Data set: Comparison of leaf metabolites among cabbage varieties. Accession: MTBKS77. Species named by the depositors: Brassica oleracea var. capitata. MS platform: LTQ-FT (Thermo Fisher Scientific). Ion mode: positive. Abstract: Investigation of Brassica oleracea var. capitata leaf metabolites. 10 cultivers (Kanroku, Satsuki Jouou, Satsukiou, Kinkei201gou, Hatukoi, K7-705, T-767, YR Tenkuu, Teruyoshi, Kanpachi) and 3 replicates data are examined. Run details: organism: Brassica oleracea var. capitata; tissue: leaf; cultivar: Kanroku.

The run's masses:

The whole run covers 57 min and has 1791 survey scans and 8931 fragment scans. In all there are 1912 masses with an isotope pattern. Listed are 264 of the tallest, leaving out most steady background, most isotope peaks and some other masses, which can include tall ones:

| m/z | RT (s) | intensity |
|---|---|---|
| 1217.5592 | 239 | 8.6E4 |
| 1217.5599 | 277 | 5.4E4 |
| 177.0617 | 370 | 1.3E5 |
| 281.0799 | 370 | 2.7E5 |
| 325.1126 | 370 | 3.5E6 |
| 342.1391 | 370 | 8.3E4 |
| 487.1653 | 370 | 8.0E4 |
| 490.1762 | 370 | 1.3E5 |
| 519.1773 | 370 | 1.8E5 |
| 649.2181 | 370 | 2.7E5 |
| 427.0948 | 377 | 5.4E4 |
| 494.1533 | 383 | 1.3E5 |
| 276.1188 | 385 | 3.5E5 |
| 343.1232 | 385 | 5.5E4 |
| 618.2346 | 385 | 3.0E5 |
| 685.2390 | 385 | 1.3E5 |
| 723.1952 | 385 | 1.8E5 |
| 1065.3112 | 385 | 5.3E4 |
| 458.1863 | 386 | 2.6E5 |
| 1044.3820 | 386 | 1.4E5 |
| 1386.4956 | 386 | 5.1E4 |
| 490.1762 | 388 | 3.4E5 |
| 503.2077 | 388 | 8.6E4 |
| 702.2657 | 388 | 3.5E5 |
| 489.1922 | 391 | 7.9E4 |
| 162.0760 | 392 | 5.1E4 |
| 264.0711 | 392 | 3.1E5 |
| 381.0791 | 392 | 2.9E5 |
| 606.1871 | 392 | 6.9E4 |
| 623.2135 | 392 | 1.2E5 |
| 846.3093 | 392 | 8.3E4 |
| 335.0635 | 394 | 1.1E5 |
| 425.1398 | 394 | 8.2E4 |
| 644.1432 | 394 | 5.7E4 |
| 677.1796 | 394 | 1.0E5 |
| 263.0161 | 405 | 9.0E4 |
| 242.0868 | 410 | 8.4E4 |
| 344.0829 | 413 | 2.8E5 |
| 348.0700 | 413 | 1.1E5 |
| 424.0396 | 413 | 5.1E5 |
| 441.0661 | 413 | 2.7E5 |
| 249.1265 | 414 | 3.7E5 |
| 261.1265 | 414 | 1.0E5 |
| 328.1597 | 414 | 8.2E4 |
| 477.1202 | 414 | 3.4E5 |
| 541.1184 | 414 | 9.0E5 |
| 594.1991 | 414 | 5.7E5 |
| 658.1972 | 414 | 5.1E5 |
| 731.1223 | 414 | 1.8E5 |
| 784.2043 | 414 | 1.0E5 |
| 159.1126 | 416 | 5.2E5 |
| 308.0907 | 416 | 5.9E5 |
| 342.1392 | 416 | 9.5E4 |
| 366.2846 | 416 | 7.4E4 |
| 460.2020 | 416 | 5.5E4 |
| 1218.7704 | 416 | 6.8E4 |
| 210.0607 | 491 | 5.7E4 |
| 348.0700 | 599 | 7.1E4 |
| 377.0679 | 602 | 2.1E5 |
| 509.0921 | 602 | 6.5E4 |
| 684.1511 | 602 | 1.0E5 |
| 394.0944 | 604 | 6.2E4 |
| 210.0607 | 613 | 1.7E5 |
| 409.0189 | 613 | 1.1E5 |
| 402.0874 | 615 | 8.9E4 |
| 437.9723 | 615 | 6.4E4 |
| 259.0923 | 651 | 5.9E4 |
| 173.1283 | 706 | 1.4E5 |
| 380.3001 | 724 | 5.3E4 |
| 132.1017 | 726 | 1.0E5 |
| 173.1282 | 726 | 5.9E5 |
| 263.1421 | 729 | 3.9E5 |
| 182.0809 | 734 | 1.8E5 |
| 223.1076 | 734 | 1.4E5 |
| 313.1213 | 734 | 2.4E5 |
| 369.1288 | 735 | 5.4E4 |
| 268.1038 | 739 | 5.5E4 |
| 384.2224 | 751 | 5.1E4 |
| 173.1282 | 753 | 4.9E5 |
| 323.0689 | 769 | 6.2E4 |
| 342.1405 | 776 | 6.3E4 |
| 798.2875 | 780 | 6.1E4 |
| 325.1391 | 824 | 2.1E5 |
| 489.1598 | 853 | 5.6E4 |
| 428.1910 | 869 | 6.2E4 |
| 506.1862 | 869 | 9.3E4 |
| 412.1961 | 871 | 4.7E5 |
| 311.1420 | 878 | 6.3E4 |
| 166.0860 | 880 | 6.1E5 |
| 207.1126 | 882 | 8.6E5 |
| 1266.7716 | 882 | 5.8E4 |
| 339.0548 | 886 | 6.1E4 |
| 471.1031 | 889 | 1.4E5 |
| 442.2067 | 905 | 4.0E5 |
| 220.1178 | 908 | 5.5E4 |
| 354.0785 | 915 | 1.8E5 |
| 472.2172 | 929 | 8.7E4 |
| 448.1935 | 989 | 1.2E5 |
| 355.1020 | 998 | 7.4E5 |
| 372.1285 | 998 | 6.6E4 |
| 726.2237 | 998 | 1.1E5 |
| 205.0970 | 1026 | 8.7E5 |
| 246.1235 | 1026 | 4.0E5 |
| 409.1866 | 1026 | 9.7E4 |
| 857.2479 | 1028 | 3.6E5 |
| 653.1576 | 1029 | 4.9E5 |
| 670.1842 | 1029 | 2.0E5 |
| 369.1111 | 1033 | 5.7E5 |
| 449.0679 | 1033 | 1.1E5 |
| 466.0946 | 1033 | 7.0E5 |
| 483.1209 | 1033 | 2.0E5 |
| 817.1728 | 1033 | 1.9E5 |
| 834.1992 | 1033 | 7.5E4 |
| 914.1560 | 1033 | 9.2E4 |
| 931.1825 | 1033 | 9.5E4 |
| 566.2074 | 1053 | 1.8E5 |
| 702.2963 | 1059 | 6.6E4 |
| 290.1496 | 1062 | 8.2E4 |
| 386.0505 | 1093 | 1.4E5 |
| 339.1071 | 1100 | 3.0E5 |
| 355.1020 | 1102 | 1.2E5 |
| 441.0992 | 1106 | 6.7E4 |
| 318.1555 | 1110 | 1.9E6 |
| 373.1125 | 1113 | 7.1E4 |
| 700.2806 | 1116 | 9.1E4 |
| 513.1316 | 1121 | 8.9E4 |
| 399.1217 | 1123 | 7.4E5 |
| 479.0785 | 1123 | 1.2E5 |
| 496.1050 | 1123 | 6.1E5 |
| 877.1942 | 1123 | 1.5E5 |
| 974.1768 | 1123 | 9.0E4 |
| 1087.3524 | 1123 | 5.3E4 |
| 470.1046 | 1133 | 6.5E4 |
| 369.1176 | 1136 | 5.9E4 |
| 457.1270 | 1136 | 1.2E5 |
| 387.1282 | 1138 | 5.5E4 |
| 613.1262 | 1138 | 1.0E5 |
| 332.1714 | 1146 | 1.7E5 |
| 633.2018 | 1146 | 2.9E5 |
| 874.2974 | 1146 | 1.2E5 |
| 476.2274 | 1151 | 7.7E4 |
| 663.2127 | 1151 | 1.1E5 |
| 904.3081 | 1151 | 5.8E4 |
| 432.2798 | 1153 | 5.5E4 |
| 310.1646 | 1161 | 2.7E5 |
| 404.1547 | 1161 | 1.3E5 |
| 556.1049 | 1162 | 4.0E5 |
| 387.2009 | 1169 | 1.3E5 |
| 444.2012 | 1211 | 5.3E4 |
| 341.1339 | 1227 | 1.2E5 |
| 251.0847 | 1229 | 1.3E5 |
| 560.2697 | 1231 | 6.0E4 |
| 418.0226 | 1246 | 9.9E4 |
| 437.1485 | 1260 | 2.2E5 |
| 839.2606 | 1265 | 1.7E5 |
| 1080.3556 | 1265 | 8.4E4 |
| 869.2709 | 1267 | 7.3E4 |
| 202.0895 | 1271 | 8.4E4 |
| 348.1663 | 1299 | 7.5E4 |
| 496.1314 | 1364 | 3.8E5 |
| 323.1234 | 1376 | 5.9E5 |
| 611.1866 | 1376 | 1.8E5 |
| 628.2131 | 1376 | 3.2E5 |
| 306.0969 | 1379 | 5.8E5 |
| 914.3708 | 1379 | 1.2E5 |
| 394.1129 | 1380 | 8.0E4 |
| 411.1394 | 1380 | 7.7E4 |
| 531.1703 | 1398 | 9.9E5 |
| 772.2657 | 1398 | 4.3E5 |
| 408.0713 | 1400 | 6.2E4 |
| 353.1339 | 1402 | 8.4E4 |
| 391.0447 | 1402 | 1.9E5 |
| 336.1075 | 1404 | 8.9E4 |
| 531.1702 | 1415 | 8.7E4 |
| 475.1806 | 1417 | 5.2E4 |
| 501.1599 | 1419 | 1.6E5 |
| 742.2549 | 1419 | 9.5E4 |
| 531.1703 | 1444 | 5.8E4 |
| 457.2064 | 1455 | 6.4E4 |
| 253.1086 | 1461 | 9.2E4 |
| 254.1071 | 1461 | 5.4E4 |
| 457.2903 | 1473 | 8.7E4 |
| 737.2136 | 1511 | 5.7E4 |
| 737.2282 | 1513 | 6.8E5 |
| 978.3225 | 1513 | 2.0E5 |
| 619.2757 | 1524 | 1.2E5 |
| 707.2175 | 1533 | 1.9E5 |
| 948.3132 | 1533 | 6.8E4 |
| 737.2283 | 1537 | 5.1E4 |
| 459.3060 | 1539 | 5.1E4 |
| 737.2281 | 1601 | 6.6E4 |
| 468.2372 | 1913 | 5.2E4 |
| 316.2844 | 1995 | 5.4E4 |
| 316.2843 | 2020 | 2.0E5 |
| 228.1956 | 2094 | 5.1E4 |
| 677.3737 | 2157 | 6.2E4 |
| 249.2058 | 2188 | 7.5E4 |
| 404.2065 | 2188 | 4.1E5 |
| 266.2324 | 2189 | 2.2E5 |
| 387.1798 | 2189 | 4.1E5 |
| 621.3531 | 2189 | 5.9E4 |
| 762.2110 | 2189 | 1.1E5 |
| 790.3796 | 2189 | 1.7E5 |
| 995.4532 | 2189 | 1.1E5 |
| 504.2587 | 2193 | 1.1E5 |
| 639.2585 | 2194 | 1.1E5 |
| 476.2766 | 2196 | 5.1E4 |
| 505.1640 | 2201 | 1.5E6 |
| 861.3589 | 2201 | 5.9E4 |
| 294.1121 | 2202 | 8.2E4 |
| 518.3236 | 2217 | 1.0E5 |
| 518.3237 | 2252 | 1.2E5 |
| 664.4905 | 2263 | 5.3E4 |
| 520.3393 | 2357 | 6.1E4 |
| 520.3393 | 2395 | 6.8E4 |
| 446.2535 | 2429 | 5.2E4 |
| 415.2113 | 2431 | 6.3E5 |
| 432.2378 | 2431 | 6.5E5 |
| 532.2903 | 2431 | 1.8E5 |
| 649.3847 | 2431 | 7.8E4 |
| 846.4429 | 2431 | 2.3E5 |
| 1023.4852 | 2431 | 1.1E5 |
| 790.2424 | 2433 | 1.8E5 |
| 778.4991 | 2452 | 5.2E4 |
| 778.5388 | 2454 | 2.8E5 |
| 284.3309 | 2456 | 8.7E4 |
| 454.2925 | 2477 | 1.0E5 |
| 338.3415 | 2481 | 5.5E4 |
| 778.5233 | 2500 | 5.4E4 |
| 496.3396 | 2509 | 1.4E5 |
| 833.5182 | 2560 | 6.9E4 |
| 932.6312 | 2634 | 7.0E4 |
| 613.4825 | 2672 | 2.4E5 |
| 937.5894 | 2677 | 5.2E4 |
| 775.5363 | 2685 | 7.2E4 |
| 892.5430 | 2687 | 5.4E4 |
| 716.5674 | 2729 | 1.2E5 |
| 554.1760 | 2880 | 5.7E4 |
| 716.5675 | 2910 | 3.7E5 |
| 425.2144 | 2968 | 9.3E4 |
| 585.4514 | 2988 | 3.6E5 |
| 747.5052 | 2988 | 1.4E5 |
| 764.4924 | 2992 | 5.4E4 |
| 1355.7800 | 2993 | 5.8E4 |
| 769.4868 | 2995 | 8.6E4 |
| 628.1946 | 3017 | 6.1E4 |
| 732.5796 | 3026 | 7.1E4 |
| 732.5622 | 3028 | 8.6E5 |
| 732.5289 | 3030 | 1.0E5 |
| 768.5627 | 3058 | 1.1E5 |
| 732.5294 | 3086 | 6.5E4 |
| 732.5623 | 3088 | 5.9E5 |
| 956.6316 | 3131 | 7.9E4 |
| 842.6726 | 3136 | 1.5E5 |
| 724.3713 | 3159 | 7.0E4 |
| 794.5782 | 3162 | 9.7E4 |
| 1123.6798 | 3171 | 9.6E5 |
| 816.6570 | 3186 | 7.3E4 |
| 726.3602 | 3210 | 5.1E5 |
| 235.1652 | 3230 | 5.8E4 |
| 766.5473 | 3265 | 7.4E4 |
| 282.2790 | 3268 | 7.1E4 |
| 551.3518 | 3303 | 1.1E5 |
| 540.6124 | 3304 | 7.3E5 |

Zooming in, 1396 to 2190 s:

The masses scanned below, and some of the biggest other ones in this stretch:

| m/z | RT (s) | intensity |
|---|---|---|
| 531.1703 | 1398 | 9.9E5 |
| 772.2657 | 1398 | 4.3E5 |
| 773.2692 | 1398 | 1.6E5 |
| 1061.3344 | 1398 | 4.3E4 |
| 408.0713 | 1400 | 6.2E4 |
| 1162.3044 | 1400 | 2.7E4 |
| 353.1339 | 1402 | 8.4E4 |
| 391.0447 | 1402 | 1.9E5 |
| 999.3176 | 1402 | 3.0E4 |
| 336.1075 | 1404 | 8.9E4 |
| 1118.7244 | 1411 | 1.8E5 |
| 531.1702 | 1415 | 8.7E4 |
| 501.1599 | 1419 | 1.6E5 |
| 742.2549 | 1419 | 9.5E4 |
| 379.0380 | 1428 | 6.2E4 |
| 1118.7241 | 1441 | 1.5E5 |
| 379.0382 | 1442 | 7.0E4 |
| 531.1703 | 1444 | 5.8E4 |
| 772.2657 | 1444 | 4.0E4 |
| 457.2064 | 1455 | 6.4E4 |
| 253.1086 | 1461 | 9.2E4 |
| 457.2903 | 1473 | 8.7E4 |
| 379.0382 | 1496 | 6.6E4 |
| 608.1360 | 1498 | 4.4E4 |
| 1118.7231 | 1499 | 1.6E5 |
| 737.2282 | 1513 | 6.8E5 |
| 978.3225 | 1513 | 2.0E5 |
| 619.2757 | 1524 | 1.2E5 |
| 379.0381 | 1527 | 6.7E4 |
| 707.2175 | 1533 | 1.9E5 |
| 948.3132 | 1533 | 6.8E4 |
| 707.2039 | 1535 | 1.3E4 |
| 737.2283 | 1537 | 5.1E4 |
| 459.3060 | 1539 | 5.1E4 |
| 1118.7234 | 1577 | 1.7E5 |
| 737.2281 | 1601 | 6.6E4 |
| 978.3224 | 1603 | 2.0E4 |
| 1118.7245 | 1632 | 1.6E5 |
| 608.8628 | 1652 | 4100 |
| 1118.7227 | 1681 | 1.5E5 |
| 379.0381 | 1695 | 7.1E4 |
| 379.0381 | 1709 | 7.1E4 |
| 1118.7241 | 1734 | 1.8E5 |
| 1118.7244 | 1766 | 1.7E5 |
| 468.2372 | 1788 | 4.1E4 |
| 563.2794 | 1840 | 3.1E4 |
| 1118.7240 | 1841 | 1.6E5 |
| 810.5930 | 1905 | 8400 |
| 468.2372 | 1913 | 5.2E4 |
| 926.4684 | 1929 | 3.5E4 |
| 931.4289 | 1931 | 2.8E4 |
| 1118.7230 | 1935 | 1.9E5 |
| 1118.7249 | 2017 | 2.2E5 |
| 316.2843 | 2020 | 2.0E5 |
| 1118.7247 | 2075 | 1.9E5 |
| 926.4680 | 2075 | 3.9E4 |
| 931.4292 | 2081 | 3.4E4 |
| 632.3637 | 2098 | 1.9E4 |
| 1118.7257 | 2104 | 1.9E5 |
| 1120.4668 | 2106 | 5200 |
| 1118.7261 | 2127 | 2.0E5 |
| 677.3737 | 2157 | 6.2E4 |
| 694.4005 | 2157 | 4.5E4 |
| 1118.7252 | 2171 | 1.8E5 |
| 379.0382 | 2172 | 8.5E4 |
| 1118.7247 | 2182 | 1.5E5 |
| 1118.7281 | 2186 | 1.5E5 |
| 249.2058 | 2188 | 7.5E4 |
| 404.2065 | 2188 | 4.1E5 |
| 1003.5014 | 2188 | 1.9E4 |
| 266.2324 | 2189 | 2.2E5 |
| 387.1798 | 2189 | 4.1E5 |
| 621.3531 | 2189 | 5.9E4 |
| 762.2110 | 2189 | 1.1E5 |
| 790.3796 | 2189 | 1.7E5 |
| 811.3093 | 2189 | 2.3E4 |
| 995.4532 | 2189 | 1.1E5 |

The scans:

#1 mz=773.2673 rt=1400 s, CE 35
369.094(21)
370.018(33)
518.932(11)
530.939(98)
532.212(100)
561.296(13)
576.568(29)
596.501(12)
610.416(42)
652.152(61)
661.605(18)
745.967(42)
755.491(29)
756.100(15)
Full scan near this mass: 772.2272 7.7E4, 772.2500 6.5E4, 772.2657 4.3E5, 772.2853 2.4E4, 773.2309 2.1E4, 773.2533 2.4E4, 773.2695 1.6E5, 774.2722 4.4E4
Best ion formula, uncertain: C34H46NO19+. What was isolated is the M+1 isotope of that ion.

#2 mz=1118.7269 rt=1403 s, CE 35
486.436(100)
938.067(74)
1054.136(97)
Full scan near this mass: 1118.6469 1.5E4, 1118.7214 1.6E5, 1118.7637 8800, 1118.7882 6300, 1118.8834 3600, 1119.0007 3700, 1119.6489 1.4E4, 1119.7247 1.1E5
Best ion formula, uncertain: C60H96N9O11+. This ion alone may not settle the call. Much of the strong signal is not assigned to this ion.

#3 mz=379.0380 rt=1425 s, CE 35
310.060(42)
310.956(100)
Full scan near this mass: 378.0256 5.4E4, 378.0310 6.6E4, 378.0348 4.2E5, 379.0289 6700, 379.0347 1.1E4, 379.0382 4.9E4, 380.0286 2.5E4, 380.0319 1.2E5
Likely inorganic or metal-containing ion. This scan alone may not settle the call.

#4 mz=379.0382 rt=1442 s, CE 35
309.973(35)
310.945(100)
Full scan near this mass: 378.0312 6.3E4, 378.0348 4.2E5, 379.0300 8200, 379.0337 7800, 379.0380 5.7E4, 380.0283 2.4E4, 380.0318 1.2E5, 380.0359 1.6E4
Likely inorganic or metal-containing ion. This scan alone may not settle the call.

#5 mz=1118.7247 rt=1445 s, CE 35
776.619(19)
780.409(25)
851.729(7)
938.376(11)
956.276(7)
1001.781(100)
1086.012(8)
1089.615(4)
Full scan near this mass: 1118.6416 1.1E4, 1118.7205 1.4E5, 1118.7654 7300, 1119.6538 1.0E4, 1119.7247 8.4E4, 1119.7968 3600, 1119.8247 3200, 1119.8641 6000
Best ion formula, uncertain: C60H96N9O11+. This ion alone may not settle the call. Much of the strong signal is not assigned to this ion.

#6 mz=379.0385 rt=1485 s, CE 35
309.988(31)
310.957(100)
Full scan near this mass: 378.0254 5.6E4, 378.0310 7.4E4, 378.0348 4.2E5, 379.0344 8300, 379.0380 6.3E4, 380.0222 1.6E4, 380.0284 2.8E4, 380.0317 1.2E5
Likely inorganic or metal-containing ion. This scan alone may not settle the call.

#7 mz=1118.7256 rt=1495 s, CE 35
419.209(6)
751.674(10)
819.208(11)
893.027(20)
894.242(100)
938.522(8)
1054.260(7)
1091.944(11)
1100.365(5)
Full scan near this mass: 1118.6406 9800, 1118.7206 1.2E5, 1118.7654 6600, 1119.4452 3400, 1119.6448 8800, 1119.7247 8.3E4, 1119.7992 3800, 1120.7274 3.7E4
Best ion formula, uncertain: C60H96N9O11+. This ion alone may not settle the call. Much of the strong signal is not assigned to this ion.

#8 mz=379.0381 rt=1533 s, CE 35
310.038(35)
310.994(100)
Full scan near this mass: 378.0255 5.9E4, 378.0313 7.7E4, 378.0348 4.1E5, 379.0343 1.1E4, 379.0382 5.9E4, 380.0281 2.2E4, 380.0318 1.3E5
Likely inorganic or metal-containing ion. This scan alone may not settle the call.

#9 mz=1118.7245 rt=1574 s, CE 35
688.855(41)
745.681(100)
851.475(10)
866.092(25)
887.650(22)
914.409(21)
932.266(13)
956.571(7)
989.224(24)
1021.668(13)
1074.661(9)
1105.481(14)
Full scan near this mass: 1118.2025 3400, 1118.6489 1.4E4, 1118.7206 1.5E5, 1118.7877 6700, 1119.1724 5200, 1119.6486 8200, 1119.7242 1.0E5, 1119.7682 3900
Best ion formula, uncertain: C60H96N9O11+. This ion alone may not settle the call. Much of the strong signal is not assigned to this ion.

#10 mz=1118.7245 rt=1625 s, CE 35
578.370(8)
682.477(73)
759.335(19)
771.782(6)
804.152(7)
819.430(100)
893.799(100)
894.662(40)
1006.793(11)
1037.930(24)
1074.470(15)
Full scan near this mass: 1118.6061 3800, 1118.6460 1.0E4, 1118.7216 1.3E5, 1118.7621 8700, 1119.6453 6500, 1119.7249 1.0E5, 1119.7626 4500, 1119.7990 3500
Best ion formula, uncertain: C60H96N9O11+. This ion alone may not settle the call.

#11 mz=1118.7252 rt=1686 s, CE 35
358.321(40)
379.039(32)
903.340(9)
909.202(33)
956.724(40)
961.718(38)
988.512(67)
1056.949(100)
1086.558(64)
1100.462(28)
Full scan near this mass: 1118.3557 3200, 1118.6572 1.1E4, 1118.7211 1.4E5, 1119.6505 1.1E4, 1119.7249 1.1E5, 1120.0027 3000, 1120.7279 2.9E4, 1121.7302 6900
Best ion formula, uncertain: C60H96N9O11+. This ion alone may not settle the call. Much of the strong signal is not assigned to this ion.

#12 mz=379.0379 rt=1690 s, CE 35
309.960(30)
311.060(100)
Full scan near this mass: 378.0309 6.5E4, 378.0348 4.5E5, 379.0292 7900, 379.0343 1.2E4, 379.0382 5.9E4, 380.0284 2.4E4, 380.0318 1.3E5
Likely inorganic or metal-containing ion. This scan alone may not settle the call.

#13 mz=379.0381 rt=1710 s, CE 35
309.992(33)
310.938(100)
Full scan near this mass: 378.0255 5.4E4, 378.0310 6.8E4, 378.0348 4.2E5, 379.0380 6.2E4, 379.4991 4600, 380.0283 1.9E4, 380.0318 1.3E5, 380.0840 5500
Likely inorganic or metal-containing ion. This scan alone may not settle the call.

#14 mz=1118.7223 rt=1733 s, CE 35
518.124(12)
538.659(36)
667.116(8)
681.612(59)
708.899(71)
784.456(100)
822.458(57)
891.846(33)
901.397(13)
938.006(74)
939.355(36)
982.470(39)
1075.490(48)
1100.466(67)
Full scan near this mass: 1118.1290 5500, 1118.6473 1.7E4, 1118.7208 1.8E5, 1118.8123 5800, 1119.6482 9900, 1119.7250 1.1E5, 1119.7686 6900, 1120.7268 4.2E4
Best ion formula, uncertain: C60H96N9O11+. This ion alone may not settle the call. Much of the strong signal is not assigned to this ion.

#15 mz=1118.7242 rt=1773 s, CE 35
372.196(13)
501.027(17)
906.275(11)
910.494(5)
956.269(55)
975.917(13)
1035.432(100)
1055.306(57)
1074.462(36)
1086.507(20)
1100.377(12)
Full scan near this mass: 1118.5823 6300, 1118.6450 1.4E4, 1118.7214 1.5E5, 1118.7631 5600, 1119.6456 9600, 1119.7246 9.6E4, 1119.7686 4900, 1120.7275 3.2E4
Best ion formula, uncertain: C60H96N9O11+. This ion alone may not settle the call. Much of the strong signal is not assigned to this ion.

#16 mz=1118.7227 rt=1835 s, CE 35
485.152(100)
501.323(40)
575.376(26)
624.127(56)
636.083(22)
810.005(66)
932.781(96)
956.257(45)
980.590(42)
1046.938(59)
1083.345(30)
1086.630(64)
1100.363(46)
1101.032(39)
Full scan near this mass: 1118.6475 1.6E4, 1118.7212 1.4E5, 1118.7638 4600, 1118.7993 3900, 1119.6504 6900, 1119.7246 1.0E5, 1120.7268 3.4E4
Best ion formula, uncertain: C60H96N9O11+. This ion alone may not settle the call. Much of the strong signal is not assigned to this ion.

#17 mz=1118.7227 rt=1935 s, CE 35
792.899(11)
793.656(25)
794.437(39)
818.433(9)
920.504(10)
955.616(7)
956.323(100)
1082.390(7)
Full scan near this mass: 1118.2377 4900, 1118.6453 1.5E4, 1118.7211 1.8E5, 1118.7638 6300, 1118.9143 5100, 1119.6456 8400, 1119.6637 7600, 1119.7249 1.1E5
Best ion formula, uncertain: C60H96N9O11+. This ion alone may not settle the call. Much of the strong signal is not assigned to this ion.

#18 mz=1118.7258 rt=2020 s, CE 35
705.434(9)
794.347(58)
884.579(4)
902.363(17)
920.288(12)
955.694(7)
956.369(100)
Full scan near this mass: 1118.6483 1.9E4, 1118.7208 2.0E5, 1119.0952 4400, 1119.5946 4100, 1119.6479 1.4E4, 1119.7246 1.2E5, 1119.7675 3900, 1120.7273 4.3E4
Best ion formula, uncertain: C60H96N9O11+. This ion alone may not settle the call. Much of the strong signal is not assigned to this ion.

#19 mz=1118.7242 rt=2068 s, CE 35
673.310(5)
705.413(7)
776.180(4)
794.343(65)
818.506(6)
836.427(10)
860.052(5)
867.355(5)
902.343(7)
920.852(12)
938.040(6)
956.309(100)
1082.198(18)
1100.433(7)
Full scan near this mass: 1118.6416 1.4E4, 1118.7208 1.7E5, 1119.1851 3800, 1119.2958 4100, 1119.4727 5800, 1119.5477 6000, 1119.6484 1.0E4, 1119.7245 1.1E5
Best ion formula, uncertain: C60H96N9O11+. This ion alone may not settle the call. Much of the strong signal is not assigned to this ion.

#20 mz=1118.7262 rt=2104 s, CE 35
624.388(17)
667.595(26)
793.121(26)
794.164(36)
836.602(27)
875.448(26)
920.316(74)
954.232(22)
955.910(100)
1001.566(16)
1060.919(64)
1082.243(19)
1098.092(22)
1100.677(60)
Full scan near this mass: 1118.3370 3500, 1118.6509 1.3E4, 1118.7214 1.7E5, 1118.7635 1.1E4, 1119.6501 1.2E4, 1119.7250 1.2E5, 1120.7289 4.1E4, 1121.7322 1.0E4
Best ion formula, uncertain: C60H96N9O11+. This ion alone may not settle the call. Much of the strong signal is not assigned to this ion.

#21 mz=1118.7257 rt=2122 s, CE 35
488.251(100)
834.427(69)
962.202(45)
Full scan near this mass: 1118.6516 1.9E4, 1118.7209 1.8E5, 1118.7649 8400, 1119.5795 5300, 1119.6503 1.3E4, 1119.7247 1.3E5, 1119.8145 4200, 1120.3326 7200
Best ion formula, uncertain: C60H96N9O11+. This ion alone may not settle the call.

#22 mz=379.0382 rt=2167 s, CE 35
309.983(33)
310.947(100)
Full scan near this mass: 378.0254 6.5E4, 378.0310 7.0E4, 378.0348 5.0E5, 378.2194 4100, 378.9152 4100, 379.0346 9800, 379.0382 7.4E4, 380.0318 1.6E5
Likely inorganic or metal-containing ion. This scan alone may not settle the call.

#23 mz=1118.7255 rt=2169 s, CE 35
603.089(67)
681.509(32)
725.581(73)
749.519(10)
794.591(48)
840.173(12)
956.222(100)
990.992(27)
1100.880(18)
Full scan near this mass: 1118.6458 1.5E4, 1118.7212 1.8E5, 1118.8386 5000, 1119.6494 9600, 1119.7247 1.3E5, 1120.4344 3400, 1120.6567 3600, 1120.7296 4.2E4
Best ion formula, uncertain: C60H96N9O11+. This ion alone may not settle the call. Much of the strong signal is not assigned to this ion.

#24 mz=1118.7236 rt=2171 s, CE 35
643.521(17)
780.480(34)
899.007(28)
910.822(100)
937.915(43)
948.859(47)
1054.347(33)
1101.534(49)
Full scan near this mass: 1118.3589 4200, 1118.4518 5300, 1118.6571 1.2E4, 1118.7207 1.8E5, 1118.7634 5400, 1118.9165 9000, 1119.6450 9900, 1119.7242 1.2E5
Best ion formula, uncertain: C60H96N9O11+. This ion alone may not settle the call. Much of the strong signal is not assigned to this ion.

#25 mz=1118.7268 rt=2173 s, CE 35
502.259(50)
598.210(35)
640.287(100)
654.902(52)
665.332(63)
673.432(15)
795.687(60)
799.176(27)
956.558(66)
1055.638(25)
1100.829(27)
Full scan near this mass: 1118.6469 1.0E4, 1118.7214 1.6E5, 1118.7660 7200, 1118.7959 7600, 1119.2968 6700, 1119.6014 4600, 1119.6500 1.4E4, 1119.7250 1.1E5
Best ion formula, uncertain: C60H96N9O11+. This ion alone may not settle the call.

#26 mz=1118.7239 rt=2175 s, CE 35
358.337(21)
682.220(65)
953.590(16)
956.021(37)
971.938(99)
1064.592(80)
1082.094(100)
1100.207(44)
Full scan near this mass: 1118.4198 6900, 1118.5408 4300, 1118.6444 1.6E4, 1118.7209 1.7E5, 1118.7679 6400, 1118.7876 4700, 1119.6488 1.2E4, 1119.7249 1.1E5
Best ion formula, uncertain: C60H96N9O11+. This ion alone may not settle the call. Much of the strong signal is not assigned to this ion.

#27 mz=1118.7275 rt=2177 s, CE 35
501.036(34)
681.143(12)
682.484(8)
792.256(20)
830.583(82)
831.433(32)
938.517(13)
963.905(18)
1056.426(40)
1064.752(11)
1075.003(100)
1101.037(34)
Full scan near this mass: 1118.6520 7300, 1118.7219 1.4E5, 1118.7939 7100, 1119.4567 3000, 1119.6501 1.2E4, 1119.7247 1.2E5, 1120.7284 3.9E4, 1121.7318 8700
Best ion formula, uncertain: C60H96N9O11+. This ion alone may not settle the call. Much of the strong signal is not assigned to this ion.

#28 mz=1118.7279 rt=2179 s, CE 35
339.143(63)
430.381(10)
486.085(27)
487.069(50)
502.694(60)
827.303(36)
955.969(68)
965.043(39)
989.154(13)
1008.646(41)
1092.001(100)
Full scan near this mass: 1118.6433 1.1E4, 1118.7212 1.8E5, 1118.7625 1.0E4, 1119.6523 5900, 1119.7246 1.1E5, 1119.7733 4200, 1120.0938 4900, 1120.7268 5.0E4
Best ion formula, uncertain: C60H96N9O11+. This ion alone may not settle the call. Much of the strong signal is not assigned to this ion.

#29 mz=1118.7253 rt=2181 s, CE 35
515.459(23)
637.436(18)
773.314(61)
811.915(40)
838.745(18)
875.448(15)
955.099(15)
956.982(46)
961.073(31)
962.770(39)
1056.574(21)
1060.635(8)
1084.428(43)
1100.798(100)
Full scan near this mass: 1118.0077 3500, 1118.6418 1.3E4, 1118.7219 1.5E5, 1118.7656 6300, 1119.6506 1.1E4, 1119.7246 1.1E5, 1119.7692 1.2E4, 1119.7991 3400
Best ion formula, uncertain: C60H96N9O11+. This ion alone may not settle the call. Much of the strong signal is not assigned to this ion.

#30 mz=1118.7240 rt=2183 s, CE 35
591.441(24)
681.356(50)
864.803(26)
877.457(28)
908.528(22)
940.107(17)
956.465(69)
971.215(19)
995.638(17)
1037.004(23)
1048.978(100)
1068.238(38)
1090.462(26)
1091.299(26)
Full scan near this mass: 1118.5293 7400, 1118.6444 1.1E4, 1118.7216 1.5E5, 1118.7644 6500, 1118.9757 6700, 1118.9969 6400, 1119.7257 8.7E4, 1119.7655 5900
Best ion formula, uncertain: C60H96N9O11+. This ion alone may not settle the call. Much of the strong signal is not assigned to this ion.

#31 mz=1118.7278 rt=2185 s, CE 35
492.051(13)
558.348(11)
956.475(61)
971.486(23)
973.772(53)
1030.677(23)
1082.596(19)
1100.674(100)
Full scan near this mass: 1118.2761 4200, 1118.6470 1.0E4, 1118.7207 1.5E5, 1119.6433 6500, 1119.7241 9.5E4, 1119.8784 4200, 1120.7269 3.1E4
Best ion formula, uncertain: C60H96N9O11+. This ion alone may not settle the call. Much of the strong signal is not assigned to this ion.

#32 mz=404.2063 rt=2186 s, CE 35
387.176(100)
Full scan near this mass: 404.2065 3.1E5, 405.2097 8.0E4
Best ion formula, uncertain: C18H26N7O4+.

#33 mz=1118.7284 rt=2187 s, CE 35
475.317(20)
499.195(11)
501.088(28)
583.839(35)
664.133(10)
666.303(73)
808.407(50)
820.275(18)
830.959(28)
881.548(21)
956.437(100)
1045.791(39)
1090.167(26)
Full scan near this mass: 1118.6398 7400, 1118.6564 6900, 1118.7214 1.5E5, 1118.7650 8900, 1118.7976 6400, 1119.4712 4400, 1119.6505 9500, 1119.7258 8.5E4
Best ion formula, uncertain: C60H96N9O11+. This ion alone may not settle the call. Much of the strong signal is not assigned to this ion.

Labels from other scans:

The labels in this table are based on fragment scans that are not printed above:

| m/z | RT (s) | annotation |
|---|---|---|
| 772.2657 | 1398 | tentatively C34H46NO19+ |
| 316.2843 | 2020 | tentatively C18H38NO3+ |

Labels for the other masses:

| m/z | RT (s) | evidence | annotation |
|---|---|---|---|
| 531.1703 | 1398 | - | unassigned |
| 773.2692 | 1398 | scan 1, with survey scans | probably an isotope peak of 772.2657 |
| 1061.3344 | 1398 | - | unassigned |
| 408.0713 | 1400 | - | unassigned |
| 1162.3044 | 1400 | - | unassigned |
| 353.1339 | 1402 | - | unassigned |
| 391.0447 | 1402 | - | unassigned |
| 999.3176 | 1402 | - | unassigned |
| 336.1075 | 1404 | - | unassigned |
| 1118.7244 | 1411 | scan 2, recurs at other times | tentatively C60H96N9O11+ (the spectrum may be mixed) (perhaps background, or a peak's tail) |
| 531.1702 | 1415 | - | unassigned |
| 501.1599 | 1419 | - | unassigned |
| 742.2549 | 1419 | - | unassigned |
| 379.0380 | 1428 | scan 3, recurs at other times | probably an inorganic or metal-containing ion (perhaps background, or a peak's tail) |
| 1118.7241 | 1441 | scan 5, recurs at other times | tentatively C60H96N9O11+ (the spectrum may be mixed) (perhaps background, or a peak's tail) |
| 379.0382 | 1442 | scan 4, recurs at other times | probably an inorganic or metal-containing ion (perhaps background, or a peak's tail) |
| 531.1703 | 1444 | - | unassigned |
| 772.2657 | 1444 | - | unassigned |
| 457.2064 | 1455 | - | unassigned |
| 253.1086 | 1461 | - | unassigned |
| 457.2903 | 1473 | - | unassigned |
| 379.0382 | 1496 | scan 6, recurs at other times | probably an inorganic or metal-containing ion (perhaps background, or a peak's tail) |
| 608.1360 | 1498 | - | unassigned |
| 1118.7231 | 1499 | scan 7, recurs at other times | tentatively C60H96N9O11+ (the spectrum may be mixed) (perhaps background, or a peak's tail) |
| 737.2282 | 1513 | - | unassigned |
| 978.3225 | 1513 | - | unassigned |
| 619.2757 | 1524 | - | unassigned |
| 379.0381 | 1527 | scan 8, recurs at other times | probably an inorganic or metal-containing ion (perhaps background, or a peak's tail) |
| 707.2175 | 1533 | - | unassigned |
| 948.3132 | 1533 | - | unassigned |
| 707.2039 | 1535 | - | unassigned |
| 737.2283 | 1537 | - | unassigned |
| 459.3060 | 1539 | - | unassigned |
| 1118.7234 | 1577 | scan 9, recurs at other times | tentatively C60H96N9O11+ (the spectrum may be mixed) (perhaps background, or a peak's tail) |
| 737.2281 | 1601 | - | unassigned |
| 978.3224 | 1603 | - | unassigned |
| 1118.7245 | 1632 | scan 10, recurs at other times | tentatively C60H96N9O11+ (perhaps background, or a peak's tail) |
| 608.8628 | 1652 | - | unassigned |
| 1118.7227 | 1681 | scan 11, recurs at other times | tentatively C60H96N9O11+ (the spectrum may be mixed) (perhaps background, or a peak's tail) |
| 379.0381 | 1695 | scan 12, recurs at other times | probably an inorganic or metal-containing ion (perhaps background, or a peak's tail) |
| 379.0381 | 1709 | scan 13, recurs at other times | probably an inorganic or metal-containing ion (perhaps background, or a peak's tail) |
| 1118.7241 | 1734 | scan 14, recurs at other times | tentatively C60H96N9O11+ (the spectrum may be mixed) (perhaps background, or a peak's tail) |
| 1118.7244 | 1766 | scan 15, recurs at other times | tentatively C60H96N9O11+ (the spectrum may be mixed) (perhaps background, or a peak's tail) |
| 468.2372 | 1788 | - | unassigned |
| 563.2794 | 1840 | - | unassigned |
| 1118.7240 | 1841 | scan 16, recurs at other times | tentatively C60H96N9O11+ (the spectrum may be mixed) (perhaps background, or a peak's tail) |
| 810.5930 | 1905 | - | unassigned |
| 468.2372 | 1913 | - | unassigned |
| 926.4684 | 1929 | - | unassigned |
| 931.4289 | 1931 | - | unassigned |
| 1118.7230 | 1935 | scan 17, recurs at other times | tentatively C60H96N9O11+ (the spectrum may be mixed) (perhaps background, or a peak's tail) |
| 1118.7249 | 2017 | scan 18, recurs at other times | tentatively C60H96N9O11+ (the spectrum may be mixed) (perhaps background, or a peak's tail) |
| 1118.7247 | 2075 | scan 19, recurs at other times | tentatively C60H96N9O11+ (the spectrum may be mixed) (perhaps background, or a peak's tail) |
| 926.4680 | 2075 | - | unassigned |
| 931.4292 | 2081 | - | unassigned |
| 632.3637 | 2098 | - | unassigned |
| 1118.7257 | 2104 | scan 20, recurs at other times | tentatively C60H96N9O11+ (the spectrum may be mixed) (perhaps background, or a peak's tail) |
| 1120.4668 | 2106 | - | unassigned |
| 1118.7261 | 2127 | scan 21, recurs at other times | tentatively C60H96N9O11+ (perhaps background, or a peak's tail) |
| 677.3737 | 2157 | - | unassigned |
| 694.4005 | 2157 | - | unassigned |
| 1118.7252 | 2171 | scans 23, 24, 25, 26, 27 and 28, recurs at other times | tentatively C60H96N9O11+ (the spectrum may be mixed) (perhaps background, or a peak's tail) |
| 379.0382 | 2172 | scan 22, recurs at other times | probably an inorganic or metal-containing ion (perhaps background, or a peak's tail) |
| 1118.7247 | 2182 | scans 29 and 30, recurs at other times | tentatively C60H96N9O11+ (the spectrum may be mixed) (perhaps background, or a peak's tail) |
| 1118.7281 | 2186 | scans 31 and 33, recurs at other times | tentatively C60H96N9O11+ (the spectrum may be mixed) (perhaps background, or a peak's tail) |
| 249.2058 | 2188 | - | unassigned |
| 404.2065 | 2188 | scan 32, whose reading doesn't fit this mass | unassigned |
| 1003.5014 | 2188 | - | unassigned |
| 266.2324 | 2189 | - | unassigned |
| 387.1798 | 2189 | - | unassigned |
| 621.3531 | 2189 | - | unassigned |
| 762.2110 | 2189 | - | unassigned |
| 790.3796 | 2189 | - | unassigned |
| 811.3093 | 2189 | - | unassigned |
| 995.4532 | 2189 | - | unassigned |